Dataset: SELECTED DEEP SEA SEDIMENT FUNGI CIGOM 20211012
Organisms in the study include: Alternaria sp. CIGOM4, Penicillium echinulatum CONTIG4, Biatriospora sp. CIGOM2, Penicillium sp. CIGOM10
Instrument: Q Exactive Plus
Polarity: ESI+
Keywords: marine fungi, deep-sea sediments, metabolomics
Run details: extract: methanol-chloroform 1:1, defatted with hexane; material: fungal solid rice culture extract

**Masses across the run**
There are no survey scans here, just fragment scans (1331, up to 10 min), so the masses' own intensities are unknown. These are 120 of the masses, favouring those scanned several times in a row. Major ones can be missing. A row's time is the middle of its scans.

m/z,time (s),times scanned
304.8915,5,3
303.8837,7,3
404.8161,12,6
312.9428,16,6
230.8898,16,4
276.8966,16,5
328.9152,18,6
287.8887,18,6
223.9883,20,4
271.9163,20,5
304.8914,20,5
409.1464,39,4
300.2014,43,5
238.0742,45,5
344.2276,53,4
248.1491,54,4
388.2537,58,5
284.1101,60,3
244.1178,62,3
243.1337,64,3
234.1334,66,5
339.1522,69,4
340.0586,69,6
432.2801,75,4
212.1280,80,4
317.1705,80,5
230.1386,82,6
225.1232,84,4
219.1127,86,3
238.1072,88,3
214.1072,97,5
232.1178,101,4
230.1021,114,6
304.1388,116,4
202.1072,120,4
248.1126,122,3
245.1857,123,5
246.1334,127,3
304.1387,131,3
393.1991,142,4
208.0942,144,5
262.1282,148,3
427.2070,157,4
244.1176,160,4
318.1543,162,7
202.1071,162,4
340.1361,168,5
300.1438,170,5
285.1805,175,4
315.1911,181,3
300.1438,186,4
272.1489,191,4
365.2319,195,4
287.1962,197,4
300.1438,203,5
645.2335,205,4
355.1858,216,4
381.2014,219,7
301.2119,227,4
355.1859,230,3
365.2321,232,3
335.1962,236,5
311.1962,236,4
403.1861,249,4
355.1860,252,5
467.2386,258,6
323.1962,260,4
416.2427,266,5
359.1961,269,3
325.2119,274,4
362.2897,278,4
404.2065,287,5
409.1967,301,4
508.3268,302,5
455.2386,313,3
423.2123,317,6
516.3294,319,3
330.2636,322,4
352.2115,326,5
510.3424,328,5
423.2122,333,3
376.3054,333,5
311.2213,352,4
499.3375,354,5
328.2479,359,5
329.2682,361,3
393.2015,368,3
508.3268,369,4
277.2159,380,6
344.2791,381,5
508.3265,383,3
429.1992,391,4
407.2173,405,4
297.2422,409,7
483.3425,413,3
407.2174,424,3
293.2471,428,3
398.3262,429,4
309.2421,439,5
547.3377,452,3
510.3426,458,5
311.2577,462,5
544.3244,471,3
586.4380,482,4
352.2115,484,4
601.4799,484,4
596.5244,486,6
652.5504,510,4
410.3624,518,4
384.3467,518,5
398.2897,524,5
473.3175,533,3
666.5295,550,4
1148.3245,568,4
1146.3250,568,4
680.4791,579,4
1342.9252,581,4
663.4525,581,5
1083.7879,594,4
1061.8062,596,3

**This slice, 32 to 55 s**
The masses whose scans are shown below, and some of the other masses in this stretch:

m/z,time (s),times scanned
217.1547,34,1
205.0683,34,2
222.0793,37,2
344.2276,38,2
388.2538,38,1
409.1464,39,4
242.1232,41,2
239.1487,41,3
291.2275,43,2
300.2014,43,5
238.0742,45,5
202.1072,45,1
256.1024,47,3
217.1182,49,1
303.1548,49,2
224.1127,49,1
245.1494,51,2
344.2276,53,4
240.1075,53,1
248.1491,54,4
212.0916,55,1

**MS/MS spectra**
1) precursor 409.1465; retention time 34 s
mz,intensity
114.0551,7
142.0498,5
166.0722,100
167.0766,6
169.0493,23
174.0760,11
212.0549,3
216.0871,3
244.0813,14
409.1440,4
Tentative formulas, best first: C16H21N6O7+ 0.26. By mass alone: 166.0722 C6H8N5O+, 142.0498 C6H8NO3+, 114.0551 C5H8NO2+.

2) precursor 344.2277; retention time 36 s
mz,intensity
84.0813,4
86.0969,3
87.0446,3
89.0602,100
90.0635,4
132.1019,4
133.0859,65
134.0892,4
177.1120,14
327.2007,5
heptaethylene glycol, OCCOCCOCCOCCOCCOCCOCCO; C14H30O8, [M+NH4]+. No standard was run. Confidence 0.95.
Peak formulas, by exact mass: 177.1120 = C8H17O4+ (*CCOCCOCCOCCO) | 133.0859 = C6H13O3+ (*CCOCCOCCO) | 89.0602 = C4H9O2+ (*CCOCCO)
Possible structures for C14H30O8 [M+NH4]+ (probability): heptaethylene glycol, OCCOCCOCCOCCOCCOCCOCCO: 95% | none of these: 5%

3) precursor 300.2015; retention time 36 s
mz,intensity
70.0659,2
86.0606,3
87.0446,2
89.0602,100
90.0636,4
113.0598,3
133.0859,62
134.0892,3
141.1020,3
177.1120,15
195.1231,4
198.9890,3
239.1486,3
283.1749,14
Hexaethylene glycol, OCCOCCOCCOCCOCCOCCO; C12H26O7, [M+NH4]+. No standard was run. Confidence 0.93. Class: Organooxygen compounds.
Peak formulas, by exact mass: 283.1749 = C12H27O7+ (loss of NH3) | 133.0859 = C6H13O3+ (*CCOCCOCCO) | 89.0602 = C4H9O2+ (*CCOCCO)
Possible structures for C12H26O7 [M+NH4]+ (probability): Hexaethylene glycol, OCCOCCOCCOCCOCCOCCO: 93% | none of these: 7%

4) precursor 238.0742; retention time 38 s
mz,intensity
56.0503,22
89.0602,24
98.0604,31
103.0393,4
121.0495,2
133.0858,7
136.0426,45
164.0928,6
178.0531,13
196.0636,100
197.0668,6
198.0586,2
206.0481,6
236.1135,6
Likely formula C8H15NO5S ([M+H]+, ion C8H16NO5S+). Confidence 0.99.
Peak formulas, by exact mass: 206.0481 = C7H12NO4S+ (loss of CH4O) | 196.0636 = C6H14NO4S+ (loss of C2H2O) | 178.0531 = C6H12NO3S+ (loss of C2H4O2) | 164.0928 = C6H14NO4+ (loss of C2H2OS) | 136.0426 = C4H10NO2S+ | 133.0858 = C6H13O3+ | 103.0393 = C4H7O3+ | 98.0604 = C5H8NO+ | 89.0602 = C4H9O2+ | 56.0503 = C3H6N+
Possible structures for C8H15NO5S [M+H]+ (probability): methyl (2S)-2-acetamido-4-methylsulfonylbutanoate, COC(=O)C(CCS(C)(=O)=O)NC(C)=O (in silico): 13% | none of these: 87%

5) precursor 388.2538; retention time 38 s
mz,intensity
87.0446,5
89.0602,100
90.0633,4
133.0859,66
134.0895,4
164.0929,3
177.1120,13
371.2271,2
Octaethylene glycol, OCCOCCOCCOCCOCCOCCOCCOCCO; C16H34O9, [M+NH4]+. No standard was run. Confidence 0.91.
Peak formulas, by exact mass: 177.1120 = C8H17O4+ (*CCOCCOCCOCCO) | 133.0859 = C6H13O3+ (*CCOCCOCCO) | 89.0602 = C4H9O2+ (*CCOCCO) | 87.0446 = C4H7O2+
Possible structures for C16H34O9 [M+NH4]+ (probability): Octaethylene glycol, OCCOCCOCCOCCOCCOCCOCCOCCO: 91% | none of these: 9%

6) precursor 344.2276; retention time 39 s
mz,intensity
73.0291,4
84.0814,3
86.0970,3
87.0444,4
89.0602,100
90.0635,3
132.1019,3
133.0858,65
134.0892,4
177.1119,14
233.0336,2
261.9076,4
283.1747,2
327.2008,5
heptaethylene glycol, OCCOCCOCCOCCOCCOCCOCCO; C14H30O8, [M+NH4]+. No standard was run. Confidence 0.94. Class: Organooxygen compounds.
Peak formulas, by exact mass: 177.1119 = C8H17O4+ (*CCOCCOCCOCCO) | 133.0858 = C6H13O3+ (*CCOCCOCCO) | 89.0602 = C4H9O2+ (*CCOCCO)
Possible structures for C14H30O8 [M+NH4]+ (probability): heptaethylene glycol, OCCOCCOCCOCCOCCOCCOCCO: 94% | none of these: 6%

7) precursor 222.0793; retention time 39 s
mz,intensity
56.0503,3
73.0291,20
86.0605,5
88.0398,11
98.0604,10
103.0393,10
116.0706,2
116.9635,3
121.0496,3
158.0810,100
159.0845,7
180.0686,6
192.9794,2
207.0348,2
Likely formula C8H15NO4S ([M+H]+, ion C8H16NO4S+). Confidence 0.94. Class: Carboxylic acids and derivatives.
Peak formulas, by exact mass: 180.0686 = C6H14NO3S+ (loss of C2H2O) | 158.0810 = C7H12NO3+ (loss of CH4OS) | 103.0393 = C4H7O3+ | 98.0604 = C5H8NO+ | 88.0398 = C3H6NO2+ | 86.0605 = C4H8NO+ | 73.0291 = C3H5O2+

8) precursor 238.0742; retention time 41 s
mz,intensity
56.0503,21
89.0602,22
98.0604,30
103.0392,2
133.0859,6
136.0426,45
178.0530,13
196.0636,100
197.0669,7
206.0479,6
Likely formula C8H15NO5S ([M+H]+, ion C8H16NO5S+). Confidence 1.00.
Peak formulas, by exact mass: 206.0479 = C7H12NO4S+ (loss of CH4O) | 196.0636 = C6H14NO4S+ (loss of C2H2O) | 178.0530 = C6H12NO3S+ (loss of C2H4O2) | 136.0426 = C4H10NO2S+ | 133.0859 = C6H13O3+ | 98.0604 = C5H8NO+ | 89.0602 = C4H9O2+ | 56.0503 = C3H6N+
Possible structures for C8H15NO5S [M+H]+ (probability): methyl (2S)-2-acetamido-4-methylsulfonylbutanoate, COC(=O)C(CCS(C)(=O)=O)NC(C)=O (in silico): 13% | none of these: 87%

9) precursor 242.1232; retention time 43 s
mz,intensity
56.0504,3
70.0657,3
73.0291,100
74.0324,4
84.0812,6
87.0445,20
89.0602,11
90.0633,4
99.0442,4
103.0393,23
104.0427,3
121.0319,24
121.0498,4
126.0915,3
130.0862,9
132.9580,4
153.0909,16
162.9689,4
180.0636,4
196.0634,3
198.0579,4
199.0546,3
Likely formula C8H16O7 ([M+NH4]+, ion C8H20NO7+). Confidence 0.82.
Peak formulas, by exact mass: 121.0498 = C4H9O4+ | 103.0393 = C4H7O3+ | 89.0602 = C4H9O2+ | 87.0445 = C4H7O2+ | 73.0291 = C3H5O2+

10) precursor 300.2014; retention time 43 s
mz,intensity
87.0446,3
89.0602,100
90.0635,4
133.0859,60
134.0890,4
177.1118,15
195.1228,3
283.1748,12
Hexaethylene glycol, OCCOCCOCCOCCOCCOCCO; C12H26O7, [M+NH4]+. No standard was run. Confidence 0.94.
Peak formulas, by exact mass: 283.1748 = C12H27O7+ (loss of NH3) | 133.0859 = C6H13O3+ (*CCOCCOCCO) | 89.0602 = C4H9O2+ (*CCOCCO)
Possible structures for C12H26O7 [M+NH4]+ (probability): Hexaethylene glycol, OCCOCCOCCOCCOCCOCCO: 94% | none of these: 6%

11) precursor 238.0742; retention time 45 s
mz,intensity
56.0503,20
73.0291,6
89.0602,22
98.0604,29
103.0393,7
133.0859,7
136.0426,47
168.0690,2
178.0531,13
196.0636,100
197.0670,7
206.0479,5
Likely formula C8H15NO5S ([M+H]+, ion C8H16NO5S+). Confidence 1.00.
Peak formulas, by exact mass: 206.0479 = C7H12NO4S+ (loss of CH4O) | 196.0636 = C6H14NO4S+ (loss of C2H2O) | 178.0531 = C6H12NO3S+ (loss of C2H4O2) | 136.0426 = C4H10NO2S+ | 133.0859 = C6H13O3+ | 103.0393 = C4H7O3+ | 98.0604 = C5H8NO+ | 89.0602 = C4H9O2+ | 73.0291 = C3H5O2+ | 56.0503 = C3H6N+
Possible structures for C8H15NO5S [M+H]+ (probability): methyl (2S)-2-acetamido-4-methylsulfonylbutanoate, COC(=O)C(CCS(C)(=O)=O)NC(C)=O (in silico): 13% | none of these: 87%

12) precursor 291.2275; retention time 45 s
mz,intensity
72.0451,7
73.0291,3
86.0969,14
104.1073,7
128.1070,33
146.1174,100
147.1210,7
Ion formula C14H31N2O4+; adduct and structure open. Confidence 1.00.
Peak formulas, by exact mass: 146.1174 = C7H16NO2+ | 128.1070 = C7H14NO+ | 104.1073 = C5H14NO+ | 86.0969 = C5H12N+ | 72.0451 = C3H6NO+

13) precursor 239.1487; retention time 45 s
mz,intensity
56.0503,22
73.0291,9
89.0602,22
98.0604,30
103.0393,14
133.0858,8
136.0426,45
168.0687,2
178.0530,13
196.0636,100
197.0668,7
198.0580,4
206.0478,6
Best ion formula, uncertain: C10H23O6+. The call may need more than this one scan. Some main peaks are unassigned, so the spectrum may be mixed.

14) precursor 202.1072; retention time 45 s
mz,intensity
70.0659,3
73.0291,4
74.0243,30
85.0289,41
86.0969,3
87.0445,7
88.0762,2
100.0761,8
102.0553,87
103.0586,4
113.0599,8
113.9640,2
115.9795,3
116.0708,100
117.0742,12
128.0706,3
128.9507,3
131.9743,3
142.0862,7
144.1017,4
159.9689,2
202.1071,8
Ion formula C9H16NO4+; adduct and structure open. Confidence 0.99. Class: Carboxylic acids and derivatives.
Peak formulas, by exact mass: 202.1071 = C9H16NO4+ (precursor) | 144.1017 = C7H14NO2+ (loss of C2H2O2) | 142.0862 = C7H12NO2+ (loss of C2H4O2) | 116.0708 = C5H10NO2+ (loss of C4H6O2) | 113.0599 = C6H9O2+ (loss of C3H7NO2) | 102.0553 = C4H8NO2+ | 100.0761 = C5H10NO+ | 87.0445 = C4H7O2+ | 85.0289 = C4H5O2+ | 74.0243 = C2H4NO2+

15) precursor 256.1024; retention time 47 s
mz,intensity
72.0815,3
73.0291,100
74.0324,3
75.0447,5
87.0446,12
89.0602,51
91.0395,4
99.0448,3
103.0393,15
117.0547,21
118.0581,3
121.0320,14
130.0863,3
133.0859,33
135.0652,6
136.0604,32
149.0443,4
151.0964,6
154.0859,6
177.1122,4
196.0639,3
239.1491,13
Ion formula C8H18NO8+; adduct and structure open. Confidence 0.96.
Peak formulas, by exact mass: 151.0964 = C6H15O4+ | 149.0443 = C5H9O5+ | 135.0652 = C5H11O4+ | 133.0859 = C6H13O3+ | 117.0547 = C5H9O3+ | 103.0393 = C4H7O3+ | 89.0602 = C4H9O2+ | 87.0446 = C4H7O2+ | 75.0447 = C3H7O2+ | 73.0291 = C3H5O2+

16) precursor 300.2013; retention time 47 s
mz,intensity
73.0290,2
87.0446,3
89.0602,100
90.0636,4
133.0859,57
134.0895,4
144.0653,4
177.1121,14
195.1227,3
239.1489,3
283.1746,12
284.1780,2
Hexaethylene glycol, OCCOCCOCCOCCOCCOCCO; C12H26O7, [M+NH4]+. No standard was run. Confidence 0.93.
Peak formulas, by exact mass: 133.0859 = C6H13O3+ (*CCOCCOCCO) | 89.0602 = C4H9O2+ (*CCOCCO)
Possible structures for C12H26O7 [M+NH4]+ (probability): Hexaethylene glycol, OCCOCCOCCOCCOCCOCCO: 93% | none of these: 7%

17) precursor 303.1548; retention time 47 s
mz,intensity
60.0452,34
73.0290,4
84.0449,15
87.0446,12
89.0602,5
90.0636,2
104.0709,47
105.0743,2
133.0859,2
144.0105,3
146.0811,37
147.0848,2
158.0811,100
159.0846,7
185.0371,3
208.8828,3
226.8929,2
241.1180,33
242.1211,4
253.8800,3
Best ion formula, uncertain: C13H23N2O6+. Confidence 0.76.
Peak formulas, by exact mass: 241.1180 = C11H17N2O4+ (loss of C2H6O2) | 158.0811 = C7H12NO3+ | 146.0811 = C6H12NO3+ | 104.0709 = C4H10NO2+ | 89.0602 = C4H9O2+ | 87.0446 = C4H7O2+ | 84.0449 = C4H6NO+ | 60.0452 = C2H6NO+

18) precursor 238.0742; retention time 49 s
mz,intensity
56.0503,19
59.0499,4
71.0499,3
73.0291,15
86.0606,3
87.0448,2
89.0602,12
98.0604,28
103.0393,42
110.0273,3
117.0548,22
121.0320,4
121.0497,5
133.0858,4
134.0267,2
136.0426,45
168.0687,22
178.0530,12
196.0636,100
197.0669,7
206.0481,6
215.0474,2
Likely formula C8H15NO5S ([M+H]+, ion C8H16NO5S+). Confidence 0.98.
Peak formulas, by exact mass: 206.0481 = C7H12NO4S+ (loss of CH4O) | 196.0636 = C6H14NO4S+ (loss of C2H2O) | 178.0530 = C6H12NO3S+ (loss of C2H4O2) | 168.0687 = C5H14NO3S+ (loss of C3H2O2) | 136.0426 = C4H10NO2S+ | 133.0858 = C6H13O3+ | 121.0497 = C4H9O4+ | 117.0548 = C5H9O3+ | 103.0393 = C4H7O3+ | 98.0604 = C5H8NO+ | 89.0602 = C4H9O2+ | 73.0291 = C3H5O2+ | 56.0503 = C3H6N+
Possible structures for C8H15NO5S [M+H]+ (probability): methyl (2S)-2-acetamido-4-methylsulfonylbutanoate, COC(=O)C(CCS(C)(=O)=O)NC(C)=O (in silico): 13% | none of these: 87%

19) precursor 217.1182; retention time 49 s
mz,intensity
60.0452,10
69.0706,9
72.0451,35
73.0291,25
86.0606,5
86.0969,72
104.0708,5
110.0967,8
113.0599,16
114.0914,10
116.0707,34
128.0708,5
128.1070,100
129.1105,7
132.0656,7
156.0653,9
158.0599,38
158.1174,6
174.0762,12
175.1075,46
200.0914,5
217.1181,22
Likely formula C9H16N2O4 ([M+H]+, ion C9H17N2O4+). Confidence 0.92.
Peak formulas, by exact mass: 217.1181 = C9H17N2O4+ (precursor) | 200.0914 = C9H14NO4+ (loss of NH3) | 175.1075 = C7H15N2O3+ (loss of C2H2O) | 174.0762 = C7H12NO4+ (loss of C2H5N) | 158.1174 = C8H16NO2+ (loss of CHNO2) | 156.0653 = C7H10NO3+ (loss of C2H7NO) | 132.0656 = C5H10NO3+ (loss of C4H7NO) | 128.1070 = C7H14NO+ (loss of C2H3NO3) | 128.0708 = C6H10NO2+ (loss of C3H7NO2) | 116.0707 = C5H10NO2+ | 114.0914 = C6H12NO+ | 113.0599 = C6H9O2+ | 110.0967 = C7H12N+ | 104.0708 = C4H10NO2+ | 86.0969 = C5H12N+ | 86.0606 = C4H8NO+ | 73.0291 = C3H5O2+ | 72.0451 = C3H6NO+ | 69.0706 = C5H9+ | 60.0452 = C2H6NO+
Possible structures for C9H16N2O4 [M+H]+ (probability): 2,5-Bis(acetylamino)pentanoic acid, CC(=O)NCCCC(NC(C)=O)C(=O)O: 16% | 2-(5-acetamidopentylamino)-2-oxoacetic acid, CC(=O)NCCCCCNC(=O)C(=O)O (in silico): 13% | none of these: 71%

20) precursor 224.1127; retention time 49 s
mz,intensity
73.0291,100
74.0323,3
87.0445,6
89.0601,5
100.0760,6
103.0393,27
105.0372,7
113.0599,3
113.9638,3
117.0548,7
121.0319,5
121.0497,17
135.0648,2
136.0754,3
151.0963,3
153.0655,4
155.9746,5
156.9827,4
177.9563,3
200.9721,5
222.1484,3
Likely formula C8H14O6 ([M+NH4]+, ion C8H18NO6+). Confidence 0.94.
Peak formulas, by exact mass: 121.0497 = C4H9O4+ | 117.0548 = C5H9O3+ | 103.0393 = C4H7O3+ | 89.0601 = C4H9O2+ | 87.0445 = C4H7O2+ | 73.0291 = C3H5O2+

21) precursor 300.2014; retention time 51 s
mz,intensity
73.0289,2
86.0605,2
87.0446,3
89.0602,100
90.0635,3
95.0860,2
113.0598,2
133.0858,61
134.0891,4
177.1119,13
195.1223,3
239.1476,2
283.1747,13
Hexaethylene glycol, OCCOCCOCCOCCOCCOCCO; C12H26O7, [M+NH4]+. No standard was run. Confidence 0.93.
Peak formulas, by exact mass: 133.0858 = C6H13O3+ (*CCOCCOCCO) | 89.0602 = C4H9O2+ (*CCOCCO)
Possible structures for C12H26O7 [M+NH4]+ (probability): Hexaethylene glycol, OCCOCCOCCOCCOCCOCCO: 93% | none of these: 7%

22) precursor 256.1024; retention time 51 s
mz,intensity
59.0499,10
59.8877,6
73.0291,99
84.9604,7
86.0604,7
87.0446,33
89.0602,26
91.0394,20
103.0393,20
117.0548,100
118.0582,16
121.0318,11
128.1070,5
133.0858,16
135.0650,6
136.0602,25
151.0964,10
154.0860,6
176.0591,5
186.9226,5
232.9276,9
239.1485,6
Ion formula C8H18NO8+; adduct and structure open. Confidence 0.96.
Peak formulas, by exact mass: 151.0964 = C6H15O4+ | 135.0650 = C5H11O4+ | 133.0858 = C6H13O3+ | 117.0548 = C5H9O3+ | 103.0393 = C4H7O3+ | 91.0394 = C3H7O3+ | 89.0602 = C4H9O2+ | 87.0446 = C4H7O2+ | 73.0291 = C3H5O2+ | 59.0499 = C3H7O+

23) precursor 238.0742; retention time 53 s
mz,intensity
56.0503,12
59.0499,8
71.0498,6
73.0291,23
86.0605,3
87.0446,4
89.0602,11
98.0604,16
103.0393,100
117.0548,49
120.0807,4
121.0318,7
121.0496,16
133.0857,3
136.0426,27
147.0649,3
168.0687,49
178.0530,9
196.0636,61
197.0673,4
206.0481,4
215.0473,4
Likely formula C8H15NO5S ([M+H]+, ion C8H16NO5S+). Confidence 0.93. Class: Carboxylic acids and derivatives.
Peak formulas, by exact mass: 206.0481 = C7H12NO4S+ (loss of CH4O) | 196.0636 = C6H14NO4S+ (loss of C2H2O) | 178.0530 = C6H12NO3S+ (loss of C2H4O2) | 168.0687 = C5H14NO3S+ (loss of C3H2O2) | 136.0426 = C4H10NO2S+ | 121.0496 = C4H9O4+ | 121.0318 = C4H9O2S+ | 117.0548 = C5H9O3+ | 103.0393 = C4H7O3+ | 98.0604 = C5H8NO+ | 89.0602 = C4H9O2+ | 87.0446 = C4H7O2+ | 73.0291 = C3H5O2+ | 71.0498 = C4H7O+ | 59.0499 = C3H7O+ | 56.0503 = C3H6N+
Possible structures for C8H15NO5S [M+H]+ (probability): methyl (2S)-2-acetamido-4-methylsulfonylbutanoate, COC(=O)C(CCS(C)(=O)=O)NC(C)=O (in silico): 13% | none of these: 87%

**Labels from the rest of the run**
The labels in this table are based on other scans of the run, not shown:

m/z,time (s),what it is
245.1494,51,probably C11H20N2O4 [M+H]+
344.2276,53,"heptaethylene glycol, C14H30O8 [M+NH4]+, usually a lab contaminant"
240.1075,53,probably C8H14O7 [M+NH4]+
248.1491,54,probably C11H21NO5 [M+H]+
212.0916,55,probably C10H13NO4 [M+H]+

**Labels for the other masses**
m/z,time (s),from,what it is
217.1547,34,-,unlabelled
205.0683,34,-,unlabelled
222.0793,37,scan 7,probably C8H15NO4S [M+H]+
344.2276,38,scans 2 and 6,"heptaethylene glycol, C14H30O8 [M+NH4]+, usually a lab contaminant"
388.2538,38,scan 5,"Octaethylene glycol, C16H34O9 [M+NH4]+, usually a lab contaminant"
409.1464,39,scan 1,unlabelled
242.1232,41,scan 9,probably C8H16O7 [M+NH4]+
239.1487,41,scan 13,tentatively C10H23O6+ (the spectrum may be mixed)
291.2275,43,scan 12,C14H31N2O4+
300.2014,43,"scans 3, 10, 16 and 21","Hexaethylene glycol, C12H26O7 [M+NH4]+, usually a lab contaminant"
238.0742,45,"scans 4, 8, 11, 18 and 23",probably C8H15NO5S [M+H]+
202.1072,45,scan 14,C9H16NO4+
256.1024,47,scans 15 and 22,C8H18NO8+
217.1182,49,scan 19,probably C9H16N2O4 [M+H]+
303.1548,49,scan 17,tentatively C13H23N2O6+
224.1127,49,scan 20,probably C8H14O6 [M+NH4]+